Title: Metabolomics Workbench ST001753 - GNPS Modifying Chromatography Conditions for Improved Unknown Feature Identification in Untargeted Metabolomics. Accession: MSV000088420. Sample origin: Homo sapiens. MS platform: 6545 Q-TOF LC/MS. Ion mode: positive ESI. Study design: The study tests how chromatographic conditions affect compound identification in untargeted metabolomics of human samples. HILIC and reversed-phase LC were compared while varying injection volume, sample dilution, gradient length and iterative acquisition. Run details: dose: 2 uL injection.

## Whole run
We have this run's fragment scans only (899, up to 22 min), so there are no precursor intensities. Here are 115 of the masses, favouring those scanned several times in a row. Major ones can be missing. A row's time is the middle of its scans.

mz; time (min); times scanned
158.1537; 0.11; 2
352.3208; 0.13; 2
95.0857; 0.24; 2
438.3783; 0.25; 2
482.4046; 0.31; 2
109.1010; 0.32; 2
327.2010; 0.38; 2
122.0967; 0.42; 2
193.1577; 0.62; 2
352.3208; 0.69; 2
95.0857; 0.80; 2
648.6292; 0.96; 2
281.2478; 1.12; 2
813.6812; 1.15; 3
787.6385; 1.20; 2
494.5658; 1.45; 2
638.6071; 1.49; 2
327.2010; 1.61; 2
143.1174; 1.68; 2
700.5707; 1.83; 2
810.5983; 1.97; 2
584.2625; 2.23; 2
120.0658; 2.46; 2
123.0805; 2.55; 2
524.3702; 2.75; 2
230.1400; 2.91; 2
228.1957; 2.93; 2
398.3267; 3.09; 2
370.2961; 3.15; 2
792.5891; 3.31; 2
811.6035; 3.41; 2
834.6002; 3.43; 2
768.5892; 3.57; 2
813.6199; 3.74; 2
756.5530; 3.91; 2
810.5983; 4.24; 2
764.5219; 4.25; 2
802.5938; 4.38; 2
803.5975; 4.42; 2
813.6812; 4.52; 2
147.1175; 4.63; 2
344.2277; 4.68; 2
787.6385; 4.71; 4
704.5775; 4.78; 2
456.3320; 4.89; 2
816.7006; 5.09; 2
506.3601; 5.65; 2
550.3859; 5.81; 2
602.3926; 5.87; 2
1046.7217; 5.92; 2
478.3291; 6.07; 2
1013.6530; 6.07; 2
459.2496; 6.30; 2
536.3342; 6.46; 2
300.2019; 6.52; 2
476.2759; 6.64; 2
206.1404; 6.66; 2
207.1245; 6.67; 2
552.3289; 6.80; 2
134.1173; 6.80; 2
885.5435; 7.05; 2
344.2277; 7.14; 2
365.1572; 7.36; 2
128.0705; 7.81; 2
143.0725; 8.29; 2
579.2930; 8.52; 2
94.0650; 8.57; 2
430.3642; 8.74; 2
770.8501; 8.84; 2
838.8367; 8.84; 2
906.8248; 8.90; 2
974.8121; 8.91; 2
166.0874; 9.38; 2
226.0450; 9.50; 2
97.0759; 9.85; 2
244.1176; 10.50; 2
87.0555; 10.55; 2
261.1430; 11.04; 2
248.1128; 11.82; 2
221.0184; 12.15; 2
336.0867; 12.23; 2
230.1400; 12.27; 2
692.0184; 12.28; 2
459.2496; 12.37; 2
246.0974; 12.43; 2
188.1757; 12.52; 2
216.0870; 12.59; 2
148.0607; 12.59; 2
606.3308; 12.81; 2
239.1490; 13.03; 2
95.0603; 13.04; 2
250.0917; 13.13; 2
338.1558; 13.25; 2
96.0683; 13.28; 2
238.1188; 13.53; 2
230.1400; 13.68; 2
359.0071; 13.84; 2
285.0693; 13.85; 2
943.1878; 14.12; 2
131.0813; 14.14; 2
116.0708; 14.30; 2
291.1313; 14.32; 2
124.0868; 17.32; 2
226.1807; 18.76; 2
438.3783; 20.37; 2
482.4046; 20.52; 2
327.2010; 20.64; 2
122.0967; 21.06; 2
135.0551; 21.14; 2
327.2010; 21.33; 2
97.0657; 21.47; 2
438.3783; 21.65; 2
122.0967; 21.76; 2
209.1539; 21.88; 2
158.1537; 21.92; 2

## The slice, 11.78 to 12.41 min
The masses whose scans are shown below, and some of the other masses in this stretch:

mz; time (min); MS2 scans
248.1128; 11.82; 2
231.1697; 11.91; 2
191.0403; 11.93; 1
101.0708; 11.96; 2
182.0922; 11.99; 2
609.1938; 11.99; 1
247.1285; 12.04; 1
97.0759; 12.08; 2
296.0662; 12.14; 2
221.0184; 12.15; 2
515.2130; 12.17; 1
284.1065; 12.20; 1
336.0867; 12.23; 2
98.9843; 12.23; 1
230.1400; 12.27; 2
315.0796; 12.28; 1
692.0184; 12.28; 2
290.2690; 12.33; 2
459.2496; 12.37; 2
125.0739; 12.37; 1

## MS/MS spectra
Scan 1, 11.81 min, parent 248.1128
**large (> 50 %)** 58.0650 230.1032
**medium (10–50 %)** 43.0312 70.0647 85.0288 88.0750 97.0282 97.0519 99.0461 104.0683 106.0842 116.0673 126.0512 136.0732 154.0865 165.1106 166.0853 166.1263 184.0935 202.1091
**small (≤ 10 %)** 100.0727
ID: Ion C10H18NO6+, likely [M+H]+ of C10H17NO6; structure open.
Ranked candidates for C10H17NO6 [M+H]+:
  Linamarin, CC(C)(C#N)OC1OC(CO)C(O)C(O)C1O, p=7%
  O=C(NC1CC1)C1OC(CO)C(O)C(O)C1O, p=5%
  CCC(N)C(=O)OC(=O)C(O)C(C)(C=O)CO, p=4%
  not listed, p=84%
Annotated peaks:
  m/z 230.1032 C10H16NO5+ (H2O lost)
  m/z 166.0853 C9H12NO2+
  m/z 154.0865 C8H12NO2+ (C2H6O4 lost)
  m/z 97.0282 C5H5O2+
  m/z 88.0750 C4H10NO+
  m/z 85.0288 C4H5O2+
  m/z 70.0647 C4H8N+
  m/z 58.0650 C3H8N+

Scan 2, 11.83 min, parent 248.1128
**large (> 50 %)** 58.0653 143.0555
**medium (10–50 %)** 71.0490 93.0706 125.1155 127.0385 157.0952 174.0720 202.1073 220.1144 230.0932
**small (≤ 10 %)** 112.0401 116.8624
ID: Ion formula C10H18NO6+; adduct and structure open.
Annotated peaks:
  m/z 202.1073 C9H16NO4+ (CH2O2 lost)
  m/z 127.0385 C6H7O3+
  m/z 112.0401 C5H6NO2+
  m/z 93.0706 C7H9+
  m/z 71.0490 C4H7O+
  m/z 58.0653 C3H8N+

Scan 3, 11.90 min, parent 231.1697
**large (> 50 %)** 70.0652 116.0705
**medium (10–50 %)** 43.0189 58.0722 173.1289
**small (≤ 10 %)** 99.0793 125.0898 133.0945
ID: Ion formula C11H23N2O3+; adduct and structure open.
Annotated peaks:
  m/z 173.1289 C8H17N2O2+ (C3H6O lost)
  m/z 116.0705 C5H10NO2+
  m/z 70.0652 C4H8N+

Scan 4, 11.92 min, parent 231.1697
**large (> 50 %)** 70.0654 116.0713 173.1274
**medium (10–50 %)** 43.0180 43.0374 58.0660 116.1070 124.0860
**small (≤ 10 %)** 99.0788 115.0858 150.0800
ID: Best ion formula, uncertain: C11H23N2O3+. This spectrum alone may not be enough to confirm it.
Annotated peaks:
  m/z 116.1070 C6H14NO+
  m/z 116.0713 C5H10NO2+
  m/z 115.0858 C5H11N2O+
  m/z 70.0654 C4H8N+
  m/z 58.0660 C3H8N+
  m/z 43.0180 C2H3O+

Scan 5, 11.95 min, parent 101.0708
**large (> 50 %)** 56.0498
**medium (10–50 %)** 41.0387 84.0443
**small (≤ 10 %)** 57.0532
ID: Ion formula C4H9N2O+; adduct and structure open.
Annotated peaks:
  m/z 84.0443 C4H6NO+ (NH3 lost)
  m/z 56.0498 C3H6N+ (CH3NO lost)
  m/z 41.0387 C3H5+ (CH4N2O lost)

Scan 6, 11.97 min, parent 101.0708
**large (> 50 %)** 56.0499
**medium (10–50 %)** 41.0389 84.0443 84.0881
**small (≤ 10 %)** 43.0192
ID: Ion formula C4H9N2O+; adduct and structure open.
Annotated peaks:
  m/z 84.0443 C4H6NO+ (NH3 lost)
  m/z 56.0499 C3H6N+ (CH3NO lost)
  m/z 41.0389 C3H5+ (CH4N2O lost)

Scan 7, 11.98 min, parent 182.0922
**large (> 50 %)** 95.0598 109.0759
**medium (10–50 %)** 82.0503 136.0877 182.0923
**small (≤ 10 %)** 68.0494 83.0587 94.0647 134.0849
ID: Ion C8H12N3O2+, likely [M+H]+ of C8H11N3O2; structure open. Likely class: Carboxylic acids and derivatives.
Ranked candidates for C8H11N3O2 [M+H]+:
  CC1NC(C(=O)O)Cc2[nH]cnc21, p=36%
  CC1(C(=O)O)Cc2nc[nH]c2CN1, p=10%
  CC1(C(=O)O)NCCc2[nH]cnc21, p=4%
  Cn1cnc2c1CC(C(=O)O)NC2, p=3%
  not listed, p=47%
Annotated peaks:
  m/z 182.0923 C8H12N3O2+ (precursor)
  m/z 136.0877 C7H10N3+ (CH2O2 lost)
  m/z 109.0759 C6H9N2+ (C2H3NO2 lost)
  m/z 95.0598 C5H7N2+ (C3H5NO2 lost)
  m/z 94.0647 C6H8N+ (C2H4N2O2 lost)
  m/z 68.0494 C4H6N+

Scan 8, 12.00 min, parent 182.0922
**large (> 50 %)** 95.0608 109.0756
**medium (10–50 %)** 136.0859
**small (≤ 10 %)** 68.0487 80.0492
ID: Ion C8H12N3O2+, likely [M+H]+ of C8H11N3O2; structure open. Likely class: Carboxylic acids and derivatives.
Ranked candidates for C8H11N3O2 [M+H]+:
  CC1NC(C(=O)O)Cc2[nH]cnc21, p=36%
  CC1(C(=O)O)Cc2nc[nH]c2CN1, p=10%
  CC1(C(=O)O)NCCc2[nH]cnc21, p=4%
  Cn1cnc2c1CC(C(=O)O)NC2, p=3%
  not listed, p=47%
Annotated peaks:
  m/z 109.0756 C6H9N2+ (C2H3NO2 lost)
  m/z 95.0608 C5H7N2+ (C3H5NO2 lost)
  m/z 80.0492 C5H6N+
  m/z 68.0487 C4H6N+

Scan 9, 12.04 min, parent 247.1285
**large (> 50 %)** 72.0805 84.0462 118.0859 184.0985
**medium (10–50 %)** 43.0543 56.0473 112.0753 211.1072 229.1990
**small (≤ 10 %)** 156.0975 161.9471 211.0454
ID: Best ion formula, uncertain: C10H19N2O5+. This spectrum alone may not be enough to confirm it.
Annotated peaks:
  m/z 211.1072 C10H15N2O3+ (2 H2O lost)
  m/z 118.0859 C5H12NO2+
  m/z 112.0753 C6H10NO+
  m/z 72.0805 C4H10N+
  m/z 43.0543 C3H7+

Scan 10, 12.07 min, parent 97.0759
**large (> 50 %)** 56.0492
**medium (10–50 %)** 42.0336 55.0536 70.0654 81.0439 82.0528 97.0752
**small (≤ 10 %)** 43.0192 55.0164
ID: Ion formula C5H9N2+; adduct and structure open. Likely class: Azoles.
Annotated peaks:
  m/z 97.0752 C5H9N2+ (precursor)
  m/z 81.0439 C4H5N2+ (CH4 lost)
  m/z 70.0654 C4H8N+ (HCN lost)
  m/z 56.0492 C3H6N+ (C2H3N lost)
  m/z 55.0536 C4H7+ (CH2N2 lost)
  m/z 42.0336 C2H4N+ (C3H5N lost)

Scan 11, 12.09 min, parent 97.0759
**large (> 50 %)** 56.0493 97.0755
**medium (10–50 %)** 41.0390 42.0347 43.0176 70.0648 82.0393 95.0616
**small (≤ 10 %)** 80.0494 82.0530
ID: Ion formula C5H9N2+; adduct and structure open.
Annotated peaks:
  m/z 97.0755 C5H9N2+ (precursor)
  m/z 80.0494 C5H6N+ (NH3 lost)
  m/z 70.0648 C4H8N+ (HCN lost)
  m/z 56.0493 C3H6N+ (C2H3N lost)
  m/z 42.0347 C2H4N+ (C3H5N lost)
  m/z 41.0390 C3H5+ (C2H4N2 lost)

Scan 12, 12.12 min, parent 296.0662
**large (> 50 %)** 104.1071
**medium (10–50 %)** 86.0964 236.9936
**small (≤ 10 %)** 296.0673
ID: Best structure, with high confidence: Glycero-3-phosphocholine, C[N+](C)(C)CCOP(=O)([O-])OCC(O)CO (C8H20NO6P, [M+K]+). Likely class: Glycerophospholipids.
Ranked candidates for C8H20NO6P [M+K]+:
  Glycero-3-phosphocholine, C[N+](C)(C)CCOP(=O)([O-])OCC(O)CO, p=95%
  not listed, p=5%
Annotated peaks:
  m/z 296.0673 C8H20KNO6P+ (precursor)
  m/z 104.1071 C5H14NO+ choline
  m/z 86.0964 C5H12N+

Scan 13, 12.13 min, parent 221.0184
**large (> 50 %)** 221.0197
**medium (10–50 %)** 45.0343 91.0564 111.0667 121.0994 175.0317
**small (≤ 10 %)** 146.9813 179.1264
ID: Best ion formula, uncertain: C5H11NaO6P+. Another ion of the same compound would help confirm this.

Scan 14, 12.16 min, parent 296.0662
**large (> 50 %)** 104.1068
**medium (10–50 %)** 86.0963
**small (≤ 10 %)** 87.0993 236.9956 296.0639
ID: Likely Glycero-3-phosphocholine, C[N+](C)(C)CCOP(=O)([O-])OCC(O)CO (C8H20NO6P, [M+K]+). Likely class: Glycerophospholipids.
Ranked candidates for C8H20NO6P [M+K]+:
  Glycero-3-phosphocholine, C[N+](C)(C)CCOP(=O)([O-])OCC(O)CO, p=87%
  not listed, p=13%
Annotated peaks:
  m/z 296.0639 C8H20KNO6P+ (precursor)
  m/z 104.1068 C5H14NO+ choline
  m/z 86.0963 C5H12N+

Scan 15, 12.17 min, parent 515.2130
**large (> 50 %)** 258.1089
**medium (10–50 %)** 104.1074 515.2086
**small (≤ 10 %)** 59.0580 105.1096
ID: Appears at about the same time as scan 12, and together they fit one molecule, C8H20NO6P, as [M+K]+ there and [2M+H]+ here. The ion is then C16H41N2O12P2+.
Annotated peaks:
  m/z 515.2086 C16H41N2O12P2+ (precursor)
  m/z 258.1089 C12H18O6+•
  m/z 104.1074 C5H14NO+

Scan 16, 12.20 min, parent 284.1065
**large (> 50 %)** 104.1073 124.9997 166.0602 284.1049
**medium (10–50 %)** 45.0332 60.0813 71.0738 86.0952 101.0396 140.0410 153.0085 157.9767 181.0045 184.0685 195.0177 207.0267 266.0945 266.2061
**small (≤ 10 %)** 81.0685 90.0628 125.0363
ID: Low-mass fragments fit 104.1073 C5H14NO+, 60.0813 C3H10N+, 45.0332 C2H5O+. Commonly read as 104.1073 (choline), though other structures fit. No confident formula. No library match.

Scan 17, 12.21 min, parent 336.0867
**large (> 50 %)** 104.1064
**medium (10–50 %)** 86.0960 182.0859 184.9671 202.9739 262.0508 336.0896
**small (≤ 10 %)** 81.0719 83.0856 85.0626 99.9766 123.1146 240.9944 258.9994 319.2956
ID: Low-mass fragments fit 104.1064 C5H14NO+, 86.0960 C5H12N+. Commonly read as 104.1064 (choline), though other structures fit. No confident formula. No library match.

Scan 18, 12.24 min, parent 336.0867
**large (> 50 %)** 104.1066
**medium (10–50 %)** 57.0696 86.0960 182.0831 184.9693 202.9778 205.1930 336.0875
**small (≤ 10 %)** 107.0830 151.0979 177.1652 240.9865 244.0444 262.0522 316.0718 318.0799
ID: Low-mass fragments fit 104.1066 C5H14NO+, 86.0960 C5H12N+, 57.0696 C4H9+. Commonly read as 104.1066 (choline), 86.0960 (leucine or isoleucine immonium), though other structures fit. No confident formula. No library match.

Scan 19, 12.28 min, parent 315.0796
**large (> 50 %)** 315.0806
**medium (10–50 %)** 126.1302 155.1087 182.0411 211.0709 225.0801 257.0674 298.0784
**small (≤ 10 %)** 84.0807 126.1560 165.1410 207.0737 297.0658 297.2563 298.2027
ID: [M+Na]+ of C10H16N2O8; a weak lead is EDTA, O=C(O)CN(CCN(CC(=O)O)CC(=O)O)CC(=O)O or something close to it.

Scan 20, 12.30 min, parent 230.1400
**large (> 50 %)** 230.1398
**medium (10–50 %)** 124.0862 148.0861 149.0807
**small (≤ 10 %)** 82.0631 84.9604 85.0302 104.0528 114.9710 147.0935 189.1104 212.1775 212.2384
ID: Best ion formula, uncertain: C12H16N5+. This spectrum alone may not be enough to confirm it.

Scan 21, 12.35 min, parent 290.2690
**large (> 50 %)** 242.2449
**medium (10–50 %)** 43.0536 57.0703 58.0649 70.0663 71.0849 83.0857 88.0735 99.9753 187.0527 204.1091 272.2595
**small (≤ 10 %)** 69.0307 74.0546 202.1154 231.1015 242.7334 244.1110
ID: Losses from the precursor: H2O to 272.2595. Low-mass fragments fit 83.0857 C6H11+, 58.0649 C3H8N+, 57.0703 C4H9+, 43.0536 C3H7+. No confident formula. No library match.

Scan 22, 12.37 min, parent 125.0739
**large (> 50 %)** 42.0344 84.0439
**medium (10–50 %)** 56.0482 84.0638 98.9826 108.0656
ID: No confident formula. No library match.

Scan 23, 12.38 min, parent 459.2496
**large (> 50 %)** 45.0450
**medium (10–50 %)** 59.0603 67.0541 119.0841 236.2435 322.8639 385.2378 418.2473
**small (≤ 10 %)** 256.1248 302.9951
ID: Low-mass fragments fit 67.0541 C5H7+, 59.0603 C2H7N2+. Ranked ion formulas (unconfirmed): C26H31N6O2+ 0.17. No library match.

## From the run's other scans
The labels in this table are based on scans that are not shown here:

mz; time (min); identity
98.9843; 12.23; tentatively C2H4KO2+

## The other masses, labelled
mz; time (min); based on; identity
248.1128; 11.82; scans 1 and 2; probably C10H17NO6 [M+H]+
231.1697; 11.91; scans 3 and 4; C11H23N2O3+
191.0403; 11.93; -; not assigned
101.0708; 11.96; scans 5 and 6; C4H9N2O+
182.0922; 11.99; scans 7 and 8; probably C8H11N3O2 [M+H]+
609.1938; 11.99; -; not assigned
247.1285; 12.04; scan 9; tentatively C10H19N2O5+
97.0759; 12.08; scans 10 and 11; C5H9N2+
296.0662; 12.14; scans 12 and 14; Glycero-3-phosphocholine, C8H20NO6P [M+K]+
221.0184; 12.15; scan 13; tentatively C5H11NaO6P+
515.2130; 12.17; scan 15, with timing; probably [2M+H]+ of the molecule that gives 296.0662 (Glycero-3-phosphocholine)
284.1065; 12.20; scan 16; not assigned
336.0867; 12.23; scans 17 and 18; not assigned
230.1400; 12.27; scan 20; tentatively C12H16N5+
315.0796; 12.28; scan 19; tentatively EDTA or an isomer, C10H16N2O8 [M+Na]+, usually a lab contaminant
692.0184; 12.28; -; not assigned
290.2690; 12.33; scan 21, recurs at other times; not assigned (perhaps background, or a peak's tail)
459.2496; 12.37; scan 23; not assigned
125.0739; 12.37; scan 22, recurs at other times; not assigned (perhaps background, or a peak's tail)

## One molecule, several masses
- At 12.14 min, 2 masses probably come from one molecule, Glycero-3-phosphocholine (C8H20NO6P): 296.0662 [M+K]+ and 515.2130 [2M+H]+.